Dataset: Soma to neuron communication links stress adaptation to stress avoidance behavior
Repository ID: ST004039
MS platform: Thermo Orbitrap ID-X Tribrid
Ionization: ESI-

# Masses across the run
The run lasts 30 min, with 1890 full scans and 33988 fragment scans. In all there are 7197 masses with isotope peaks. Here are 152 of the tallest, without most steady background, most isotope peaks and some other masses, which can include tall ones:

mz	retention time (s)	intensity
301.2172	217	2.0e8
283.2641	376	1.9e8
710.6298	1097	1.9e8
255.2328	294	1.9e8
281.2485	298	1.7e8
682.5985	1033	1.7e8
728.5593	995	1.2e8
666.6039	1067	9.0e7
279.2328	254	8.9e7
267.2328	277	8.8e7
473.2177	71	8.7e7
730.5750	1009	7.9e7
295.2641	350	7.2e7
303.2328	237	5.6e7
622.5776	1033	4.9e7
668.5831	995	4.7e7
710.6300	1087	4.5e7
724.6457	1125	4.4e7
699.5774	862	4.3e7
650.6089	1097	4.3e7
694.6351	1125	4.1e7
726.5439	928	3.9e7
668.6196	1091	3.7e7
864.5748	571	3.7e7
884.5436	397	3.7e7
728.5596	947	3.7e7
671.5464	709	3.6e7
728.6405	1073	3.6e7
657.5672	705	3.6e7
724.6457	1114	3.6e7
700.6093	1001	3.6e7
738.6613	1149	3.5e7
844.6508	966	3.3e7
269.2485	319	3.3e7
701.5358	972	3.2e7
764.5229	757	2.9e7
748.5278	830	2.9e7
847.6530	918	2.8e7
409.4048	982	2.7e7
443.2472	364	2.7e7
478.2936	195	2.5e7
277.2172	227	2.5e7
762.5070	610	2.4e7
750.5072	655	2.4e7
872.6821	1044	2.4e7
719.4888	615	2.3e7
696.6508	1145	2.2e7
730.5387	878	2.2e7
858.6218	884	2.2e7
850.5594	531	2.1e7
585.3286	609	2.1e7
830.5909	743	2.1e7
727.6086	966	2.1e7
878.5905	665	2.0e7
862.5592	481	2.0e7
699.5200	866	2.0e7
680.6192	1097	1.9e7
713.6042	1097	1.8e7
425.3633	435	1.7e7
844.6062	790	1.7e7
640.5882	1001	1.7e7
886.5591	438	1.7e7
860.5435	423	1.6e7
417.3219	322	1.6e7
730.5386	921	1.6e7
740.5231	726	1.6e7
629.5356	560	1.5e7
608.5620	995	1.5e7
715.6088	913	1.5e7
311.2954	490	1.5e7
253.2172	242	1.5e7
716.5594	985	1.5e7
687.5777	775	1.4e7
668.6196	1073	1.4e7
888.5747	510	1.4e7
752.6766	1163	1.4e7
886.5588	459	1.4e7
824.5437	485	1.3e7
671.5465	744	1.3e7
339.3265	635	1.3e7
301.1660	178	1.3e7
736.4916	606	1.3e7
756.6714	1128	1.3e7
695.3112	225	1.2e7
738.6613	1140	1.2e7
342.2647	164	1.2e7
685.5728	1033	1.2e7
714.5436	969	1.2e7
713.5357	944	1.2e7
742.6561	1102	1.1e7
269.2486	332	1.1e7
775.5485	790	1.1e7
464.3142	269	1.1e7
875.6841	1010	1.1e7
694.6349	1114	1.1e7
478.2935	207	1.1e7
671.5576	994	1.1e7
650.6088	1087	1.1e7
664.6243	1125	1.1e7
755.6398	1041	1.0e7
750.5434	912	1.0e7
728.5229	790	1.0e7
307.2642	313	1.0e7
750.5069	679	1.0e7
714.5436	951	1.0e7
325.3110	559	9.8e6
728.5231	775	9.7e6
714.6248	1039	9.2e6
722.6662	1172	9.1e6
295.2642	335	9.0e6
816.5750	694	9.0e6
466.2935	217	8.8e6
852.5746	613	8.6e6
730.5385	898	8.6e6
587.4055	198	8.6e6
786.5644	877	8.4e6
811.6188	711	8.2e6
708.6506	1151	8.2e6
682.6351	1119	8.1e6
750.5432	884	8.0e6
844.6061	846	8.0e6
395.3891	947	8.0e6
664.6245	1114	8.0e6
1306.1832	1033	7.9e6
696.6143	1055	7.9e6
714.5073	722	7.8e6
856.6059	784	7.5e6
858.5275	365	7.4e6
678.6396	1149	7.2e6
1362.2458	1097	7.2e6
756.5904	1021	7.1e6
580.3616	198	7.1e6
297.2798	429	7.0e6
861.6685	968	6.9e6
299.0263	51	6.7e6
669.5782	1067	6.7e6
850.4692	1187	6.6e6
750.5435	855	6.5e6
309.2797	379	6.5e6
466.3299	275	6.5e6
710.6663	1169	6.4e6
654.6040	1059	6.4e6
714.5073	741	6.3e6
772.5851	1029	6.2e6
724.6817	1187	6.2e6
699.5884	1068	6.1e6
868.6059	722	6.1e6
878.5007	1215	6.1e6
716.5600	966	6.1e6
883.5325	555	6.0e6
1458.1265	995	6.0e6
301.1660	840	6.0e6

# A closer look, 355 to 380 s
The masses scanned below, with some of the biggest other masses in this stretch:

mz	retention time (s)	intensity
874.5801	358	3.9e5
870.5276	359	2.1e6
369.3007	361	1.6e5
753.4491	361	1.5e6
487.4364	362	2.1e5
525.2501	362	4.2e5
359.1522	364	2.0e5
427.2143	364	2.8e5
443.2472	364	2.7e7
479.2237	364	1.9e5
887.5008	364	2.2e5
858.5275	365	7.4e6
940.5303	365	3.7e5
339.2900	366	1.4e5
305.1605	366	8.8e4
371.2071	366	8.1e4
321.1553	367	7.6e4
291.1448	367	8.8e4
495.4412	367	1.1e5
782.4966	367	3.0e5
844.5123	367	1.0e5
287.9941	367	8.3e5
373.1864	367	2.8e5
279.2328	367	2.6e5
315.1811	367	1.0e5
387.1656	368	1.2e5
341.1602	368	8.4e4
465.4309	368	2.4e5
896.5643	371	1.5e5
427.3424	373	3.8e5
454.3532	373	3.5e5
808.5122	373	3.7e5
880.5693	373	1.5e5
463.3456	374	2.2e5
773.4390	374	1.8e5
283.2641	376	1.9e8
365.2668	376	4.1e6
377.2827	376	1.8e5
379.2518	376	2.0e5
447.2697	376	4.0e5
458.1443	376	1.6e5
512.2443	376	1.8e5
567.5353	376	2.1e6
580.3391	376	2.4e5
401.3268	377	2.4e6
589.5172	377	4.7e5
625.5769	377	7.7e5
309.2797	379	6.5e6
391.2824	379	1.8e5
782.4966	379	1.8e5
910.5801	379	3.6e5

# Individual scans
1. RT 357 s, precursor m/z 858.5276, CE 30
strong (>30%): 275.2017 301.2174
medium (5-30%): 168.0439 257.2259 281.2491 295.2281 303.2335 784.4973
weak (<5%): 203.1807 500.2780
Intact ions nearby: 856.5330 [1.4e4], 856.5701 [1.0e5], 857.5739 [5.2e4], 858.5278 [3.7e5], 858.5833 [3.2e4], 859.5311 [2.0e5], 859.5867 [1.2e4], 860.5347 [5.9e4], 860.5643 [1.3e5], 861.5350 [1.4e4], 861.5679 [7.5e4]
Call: Fragments: 303.2335 C20H31O2-, 301.2174 C20H29O2-, 275.2017 C18H27O2-. [M+CH3COO]- of PC 38:9, C46H74NO8P.

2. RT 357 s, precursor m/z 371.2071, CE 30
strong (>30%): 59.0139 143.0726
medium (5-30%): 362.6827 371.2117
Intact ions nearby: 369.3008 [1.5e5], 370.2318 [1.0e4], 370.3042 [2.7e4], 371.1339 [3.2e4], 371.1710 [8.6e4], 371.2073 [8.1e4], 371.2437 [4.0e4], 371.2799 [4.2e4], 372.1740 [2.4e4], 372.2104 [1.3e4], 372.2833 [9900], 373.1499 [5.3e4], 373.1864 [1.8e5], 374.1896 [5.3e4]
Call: Ion formula probably C19H31O7-. This scan alone may not settle the call. The spectrum may be mixed.

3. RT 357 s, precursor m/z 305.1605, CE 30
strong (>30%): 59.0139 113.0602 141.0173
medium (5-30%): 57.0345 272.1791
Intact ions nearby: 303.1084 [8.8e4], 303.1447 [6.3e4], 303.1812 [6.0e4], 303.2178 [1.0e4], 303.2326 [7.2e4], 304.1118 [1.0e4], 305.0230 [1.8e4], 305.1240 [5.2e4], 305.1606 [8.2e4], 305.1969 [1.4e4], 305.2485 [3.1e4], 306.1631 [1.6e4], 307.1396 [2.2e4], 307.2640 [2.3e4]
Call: Ion formula C14H25O7-; adduct and structure open. Another ion of the same compound would help confirm this.

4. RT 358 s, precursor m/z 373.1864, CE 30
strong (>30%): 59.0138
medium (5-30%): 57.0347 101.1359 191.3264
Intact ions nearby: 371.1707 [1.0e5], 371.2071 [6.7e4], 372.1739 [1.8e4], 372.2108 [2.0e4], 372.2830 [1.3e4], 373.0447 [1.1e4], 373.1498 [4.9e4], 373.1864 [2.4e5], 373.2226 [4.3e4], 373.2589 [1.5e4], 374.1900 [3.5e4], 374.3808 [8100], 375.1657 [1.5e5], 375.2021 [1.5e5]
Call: Ion formula C18H29O8-; adduct and structure open.

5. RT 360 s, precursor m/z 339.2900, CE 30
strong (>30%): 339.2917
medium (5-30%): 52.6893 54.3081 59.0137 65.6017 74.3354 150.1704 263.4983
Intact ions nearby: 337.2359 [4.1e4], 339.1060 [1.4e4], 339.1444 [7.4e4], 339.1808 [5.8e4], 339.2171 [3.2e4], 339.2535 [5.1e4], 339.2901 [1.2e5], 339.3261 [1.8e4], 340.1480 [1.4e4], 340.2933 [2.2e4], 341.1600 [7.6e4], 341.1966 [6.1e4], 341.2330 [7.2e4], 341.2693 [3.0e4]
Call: Ion formula probably C21H39O3-. This scan alone may not settle the call. The spectrum may be mixed.

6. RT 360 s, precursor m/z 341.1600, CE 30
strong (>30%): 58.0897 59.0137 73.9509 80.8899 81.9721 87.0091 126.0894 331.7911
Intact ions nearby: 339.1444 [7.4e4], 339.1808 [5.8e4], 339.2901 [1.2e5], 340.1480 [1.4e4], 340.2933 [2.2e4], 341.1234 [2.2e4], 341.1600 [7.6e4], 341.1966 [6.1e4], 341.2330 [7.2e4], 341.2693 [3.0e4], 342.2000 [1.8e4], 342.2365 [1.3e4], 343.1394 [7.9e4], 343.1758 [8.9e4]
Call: Assigned product ions: 87.0091 C3H3O3-, 59.0137 C2H3O2-. Ion formula probably C17H25O7-. Some main peaks are unassigned, so the spectrum may be mixed. The spectrum may be mixed.

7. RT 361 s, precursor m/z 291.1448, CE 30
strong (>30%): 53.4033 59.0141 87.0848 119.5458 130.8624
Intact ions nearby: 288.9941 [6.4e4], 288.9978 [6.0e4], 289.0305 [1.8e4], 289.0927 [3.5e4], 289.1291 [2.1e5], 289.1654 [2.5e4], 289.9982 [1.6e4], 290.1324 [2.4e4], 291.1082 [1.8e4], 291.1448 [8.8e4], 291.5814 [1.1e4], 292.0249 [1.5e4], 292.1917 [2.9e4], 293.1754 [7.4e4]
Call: Ion formula C13H23O7-; adduct and structure open. Another ion of the same compound would help confirm this. Some main peaks are unassigned, so the spectrum may be mixed.

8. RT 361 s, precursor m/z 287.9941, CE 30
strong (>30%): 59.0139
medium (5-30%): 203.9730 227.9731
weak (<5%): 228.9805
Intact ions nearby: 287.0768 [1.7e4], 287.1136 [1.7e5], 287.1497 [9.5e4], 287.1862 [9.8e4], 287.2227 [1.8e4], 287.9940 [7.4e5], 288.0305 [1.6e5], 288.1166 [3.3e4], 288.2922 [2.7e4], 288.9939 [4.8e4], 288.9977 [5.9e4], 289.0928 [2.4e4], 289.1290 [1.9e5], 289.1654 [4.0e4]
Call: Precursor loses C2H4O2 to 227.9731. Formula candidates: C8H8N3O5P2- 0.72; C6H11NO8PS- 0.28. If right, neutral C8H9N3O5P2, [M-H]-. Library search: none.

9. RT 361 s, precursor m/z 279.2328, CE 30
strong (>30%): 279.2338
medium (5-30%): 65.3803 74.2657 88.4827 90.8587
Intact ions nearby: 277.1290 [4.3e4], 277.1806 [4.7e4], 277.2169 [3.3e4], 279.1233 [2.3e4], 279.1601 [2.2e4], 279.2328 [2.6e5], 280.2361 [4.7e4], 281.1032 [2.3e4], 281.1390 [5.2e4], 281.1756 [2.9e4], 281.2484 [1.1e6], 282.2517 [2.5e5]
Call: Ion formula probably C18H31O2-. This scan alone may not settle the call.

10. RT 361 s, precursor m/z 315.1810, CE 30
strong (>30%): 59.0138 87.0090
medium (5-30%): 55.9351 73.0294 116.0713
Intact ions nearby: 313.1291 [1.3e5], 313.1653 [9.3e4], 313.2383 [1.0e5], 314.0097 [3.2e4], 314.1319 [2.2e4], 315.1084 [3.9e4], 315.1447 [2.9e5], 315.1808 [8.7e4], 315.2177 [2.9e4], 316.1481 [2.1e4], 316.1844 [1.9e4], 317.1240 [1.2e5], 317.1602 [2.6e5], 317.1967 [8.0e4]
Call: Ion formula C16H27O6-; adduct and structure open.

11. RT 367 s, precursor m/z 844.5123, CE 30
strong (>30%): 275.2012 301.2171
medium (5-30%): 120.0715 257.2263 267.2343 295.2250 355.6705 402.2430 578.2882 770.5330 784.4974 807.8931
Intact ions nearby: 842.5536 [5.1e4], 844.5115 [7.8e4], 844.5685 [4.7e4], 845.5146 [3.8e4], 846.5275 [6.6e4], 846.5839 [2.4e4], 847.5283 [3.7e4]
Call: Comes out with scan 1, and the two masses fit one molecule, C46H74NO8P, as [M+CH3COO]- there and [M+HCOO]- here. The ion is then C47H75NO10P-.

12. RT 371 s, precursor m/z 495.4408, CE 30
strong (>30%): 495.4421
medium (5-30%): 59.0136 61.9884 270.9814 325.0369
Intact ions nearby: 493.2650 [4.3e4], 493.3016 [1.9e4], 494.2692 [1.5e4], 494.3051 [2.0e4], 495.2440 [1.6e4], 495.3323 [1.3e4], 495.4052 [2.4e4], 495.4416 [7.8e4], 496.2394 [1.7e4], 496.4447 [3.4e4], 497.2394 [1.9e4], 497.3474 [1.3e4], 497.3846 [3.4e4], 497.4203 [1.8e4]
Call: Ion formula probably C31H59O4-. This scan alone may not settle the call.

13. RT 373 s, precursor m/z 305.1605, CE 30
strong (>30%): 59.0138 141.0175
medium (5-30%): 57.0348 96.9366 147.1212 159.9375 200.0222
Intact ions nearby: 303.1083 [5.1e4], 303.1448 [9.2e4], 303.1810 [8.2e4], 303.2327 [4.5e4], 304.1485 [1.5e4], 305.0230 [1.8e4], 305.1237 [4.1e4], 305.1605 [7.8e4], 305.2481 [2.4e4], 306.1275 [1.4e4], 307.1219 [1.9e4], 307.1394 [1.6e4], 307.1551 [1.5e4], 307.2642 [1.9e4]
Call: Ion formula probably C14H25O7-. This scan alone may not settle the call. The spectrum may be mixed.

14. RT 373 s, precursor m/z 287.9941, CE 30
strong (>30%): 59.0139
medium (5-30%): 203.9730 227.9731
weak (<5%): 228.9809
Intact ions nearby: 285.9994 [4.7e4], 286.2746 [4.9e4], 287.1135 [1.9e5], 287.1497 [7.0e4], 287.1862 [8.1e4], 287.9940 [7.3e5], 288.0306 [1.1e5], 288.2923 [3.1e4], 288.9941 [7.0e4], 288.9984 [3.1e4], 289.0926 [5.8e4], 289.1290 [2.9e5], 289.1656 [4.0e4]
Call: Precursor loses C2H4O2 to 227.9731. Formula candidates: C8H8N3O5P2- 0.73; C6H11NO8PS- 0.12. If right, neutral C8H9N3O5P2, [M-H]-. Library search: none.

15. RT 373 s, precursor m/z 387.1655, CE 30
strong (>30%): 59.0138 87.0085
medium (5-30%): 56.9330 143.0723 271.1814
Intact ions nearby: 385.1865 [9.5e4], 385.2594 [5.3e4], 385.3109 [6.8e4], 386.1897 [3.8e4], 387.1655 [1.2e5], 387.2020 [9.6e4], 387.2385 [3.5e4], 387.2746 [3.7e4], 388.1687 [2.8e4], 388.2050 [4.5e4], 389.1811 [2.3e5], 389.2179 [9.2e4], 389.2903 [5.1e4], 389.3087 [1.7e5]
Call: Fragments: 87.0085 C3H3O3-, 59.0138 C2H3O2-. Ion formula probably C18H27O9-. The spectrum may be mixed.

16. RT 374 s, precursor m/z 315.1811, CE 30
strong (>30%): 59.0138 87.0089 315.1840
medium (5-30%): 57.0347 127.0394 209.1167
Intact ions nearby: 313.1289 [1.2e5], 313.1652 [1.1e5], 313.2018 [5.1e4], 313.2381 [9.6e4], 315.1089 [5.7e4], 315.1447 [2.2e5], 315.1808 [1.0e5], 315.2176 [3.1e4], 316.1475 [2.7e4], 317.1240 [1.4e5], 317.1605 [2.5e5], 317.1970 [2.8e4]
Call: Ion formula C16H27O6-; adduct and structure open.

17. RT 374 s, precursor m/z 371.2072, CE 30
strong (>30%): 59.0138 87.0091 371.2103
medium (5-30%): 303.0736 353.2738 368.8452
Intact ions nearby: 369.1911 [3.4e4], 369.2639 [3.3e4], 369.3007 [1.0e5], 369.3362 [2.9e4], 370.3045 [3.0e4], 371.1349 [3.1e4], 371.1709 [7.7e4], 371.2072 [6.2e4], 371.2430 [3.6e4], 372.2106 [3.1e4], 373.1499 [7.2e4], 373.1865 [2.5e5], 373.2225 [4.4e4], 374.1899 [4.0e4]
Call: Formula: undetermined. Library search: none. The spectrum may be mixed.

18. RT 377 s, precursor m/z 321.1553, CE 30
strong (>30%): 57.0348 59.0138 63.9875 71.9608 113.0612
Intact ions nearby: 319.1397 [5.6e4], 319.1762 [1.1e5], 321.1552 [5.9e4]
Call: Ion formula probably C14H25O8-.

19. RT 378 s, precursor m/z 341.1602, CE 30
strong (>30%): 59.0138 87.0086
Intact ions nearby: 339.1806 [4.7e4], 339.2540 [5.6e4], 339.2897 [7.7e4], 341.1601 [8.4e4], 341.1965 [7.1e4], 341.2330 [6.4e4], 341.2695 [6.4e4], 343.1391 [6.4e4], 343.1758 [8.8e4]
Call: Ion formula C17H25O7-; adduct and structure open.

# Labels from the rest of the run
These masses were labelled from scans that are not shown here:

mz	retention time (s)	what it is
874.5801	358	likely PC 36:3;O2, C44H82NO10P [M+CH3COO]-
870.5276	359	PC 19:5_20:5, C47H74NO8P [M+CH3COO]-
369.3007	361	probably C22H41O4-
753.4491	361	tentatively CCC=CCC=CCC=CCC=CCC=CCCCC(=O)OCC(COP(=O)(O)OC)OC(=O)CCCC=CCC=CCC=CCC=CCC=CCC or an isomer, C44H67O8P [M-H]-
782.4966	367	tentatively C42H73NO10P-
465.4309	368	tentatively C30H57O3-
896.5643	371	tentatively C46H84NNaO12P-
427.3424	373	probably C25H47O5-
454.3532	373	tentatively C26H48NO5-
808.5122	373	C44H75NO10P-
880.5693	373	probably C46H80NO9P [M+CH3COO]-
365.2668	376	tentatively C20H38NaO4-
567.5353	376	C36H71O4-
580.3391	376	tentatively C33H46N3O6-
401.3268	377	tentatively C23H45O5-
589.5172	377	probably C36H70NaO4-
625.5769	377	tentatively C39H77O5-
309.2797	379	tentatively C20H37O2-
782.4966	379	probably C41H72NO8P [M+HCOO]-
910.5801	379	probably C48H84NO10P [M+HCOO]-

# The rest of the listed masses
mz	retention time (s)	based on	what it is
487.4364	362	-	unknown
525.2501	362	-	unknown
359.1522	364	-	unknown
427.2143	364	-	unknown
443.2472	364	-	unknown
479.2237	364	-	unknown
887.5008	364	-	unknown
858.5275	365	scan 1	PC 38:9, C46H74NO8P [M+CH3COO]-
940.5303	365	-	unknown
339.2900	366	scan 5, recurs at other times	tentatively C21H39O3- (the spectrum may be mixed) (perhaps background, or a peak's tail)
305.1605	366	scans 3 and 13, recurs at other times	probably C14H25O7- (perhaps background, or a peak's tail)
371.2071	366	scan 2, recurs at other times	tentatively C19H31O7- (the spectrum may be mixed) (perhaps background, or a peak's tail)
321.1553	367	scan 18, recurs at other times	tentatively C14H25O8- (perhaps background, or a peak's tail)
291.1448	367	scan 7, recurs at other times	probably C13H23O7- (the spectrum may be mixed) (perhaps background, or a peak's tail)
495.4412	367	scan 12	tentatively C31H59O4-
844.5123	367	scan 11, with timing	probably [M+HCOO]- of the molecule that gives 858.5275 (PC 38:9)
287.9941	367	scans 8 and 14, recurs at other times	unknown (perhaps background, or a peak's tail)
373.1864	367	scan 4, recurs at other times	C18H29O8- (perhaps background, or a peak's tail)
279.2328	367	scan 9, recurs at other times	tentatively C18H31O2- (perhaps background, or a peak's tail)
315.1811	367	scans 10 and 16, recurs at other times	C16H27O6- (perhaps background, or a peak's tail)
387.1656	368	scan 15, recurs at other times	tentatively C18H27O9- (the spectrum may be mixed) (perhaps background, or a peak's tail)
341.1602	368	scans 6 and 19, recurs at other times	tentatively C17H25O7- (the spectrum may be mixed) (perhaps background, or a peak's tail)
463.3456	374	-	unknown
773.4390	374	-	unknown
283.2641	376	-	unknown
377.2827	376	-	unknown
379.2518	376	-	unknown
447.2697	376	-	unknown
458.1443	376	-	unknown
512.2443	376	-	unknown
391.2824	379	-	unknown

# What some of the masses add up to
- At 365 s, 2 masses probably come from one molecule, PC 38:9 (C46H74NO8P): 858.5275 [M+CH3COO]- and 844.5123 [M+HCOO]-.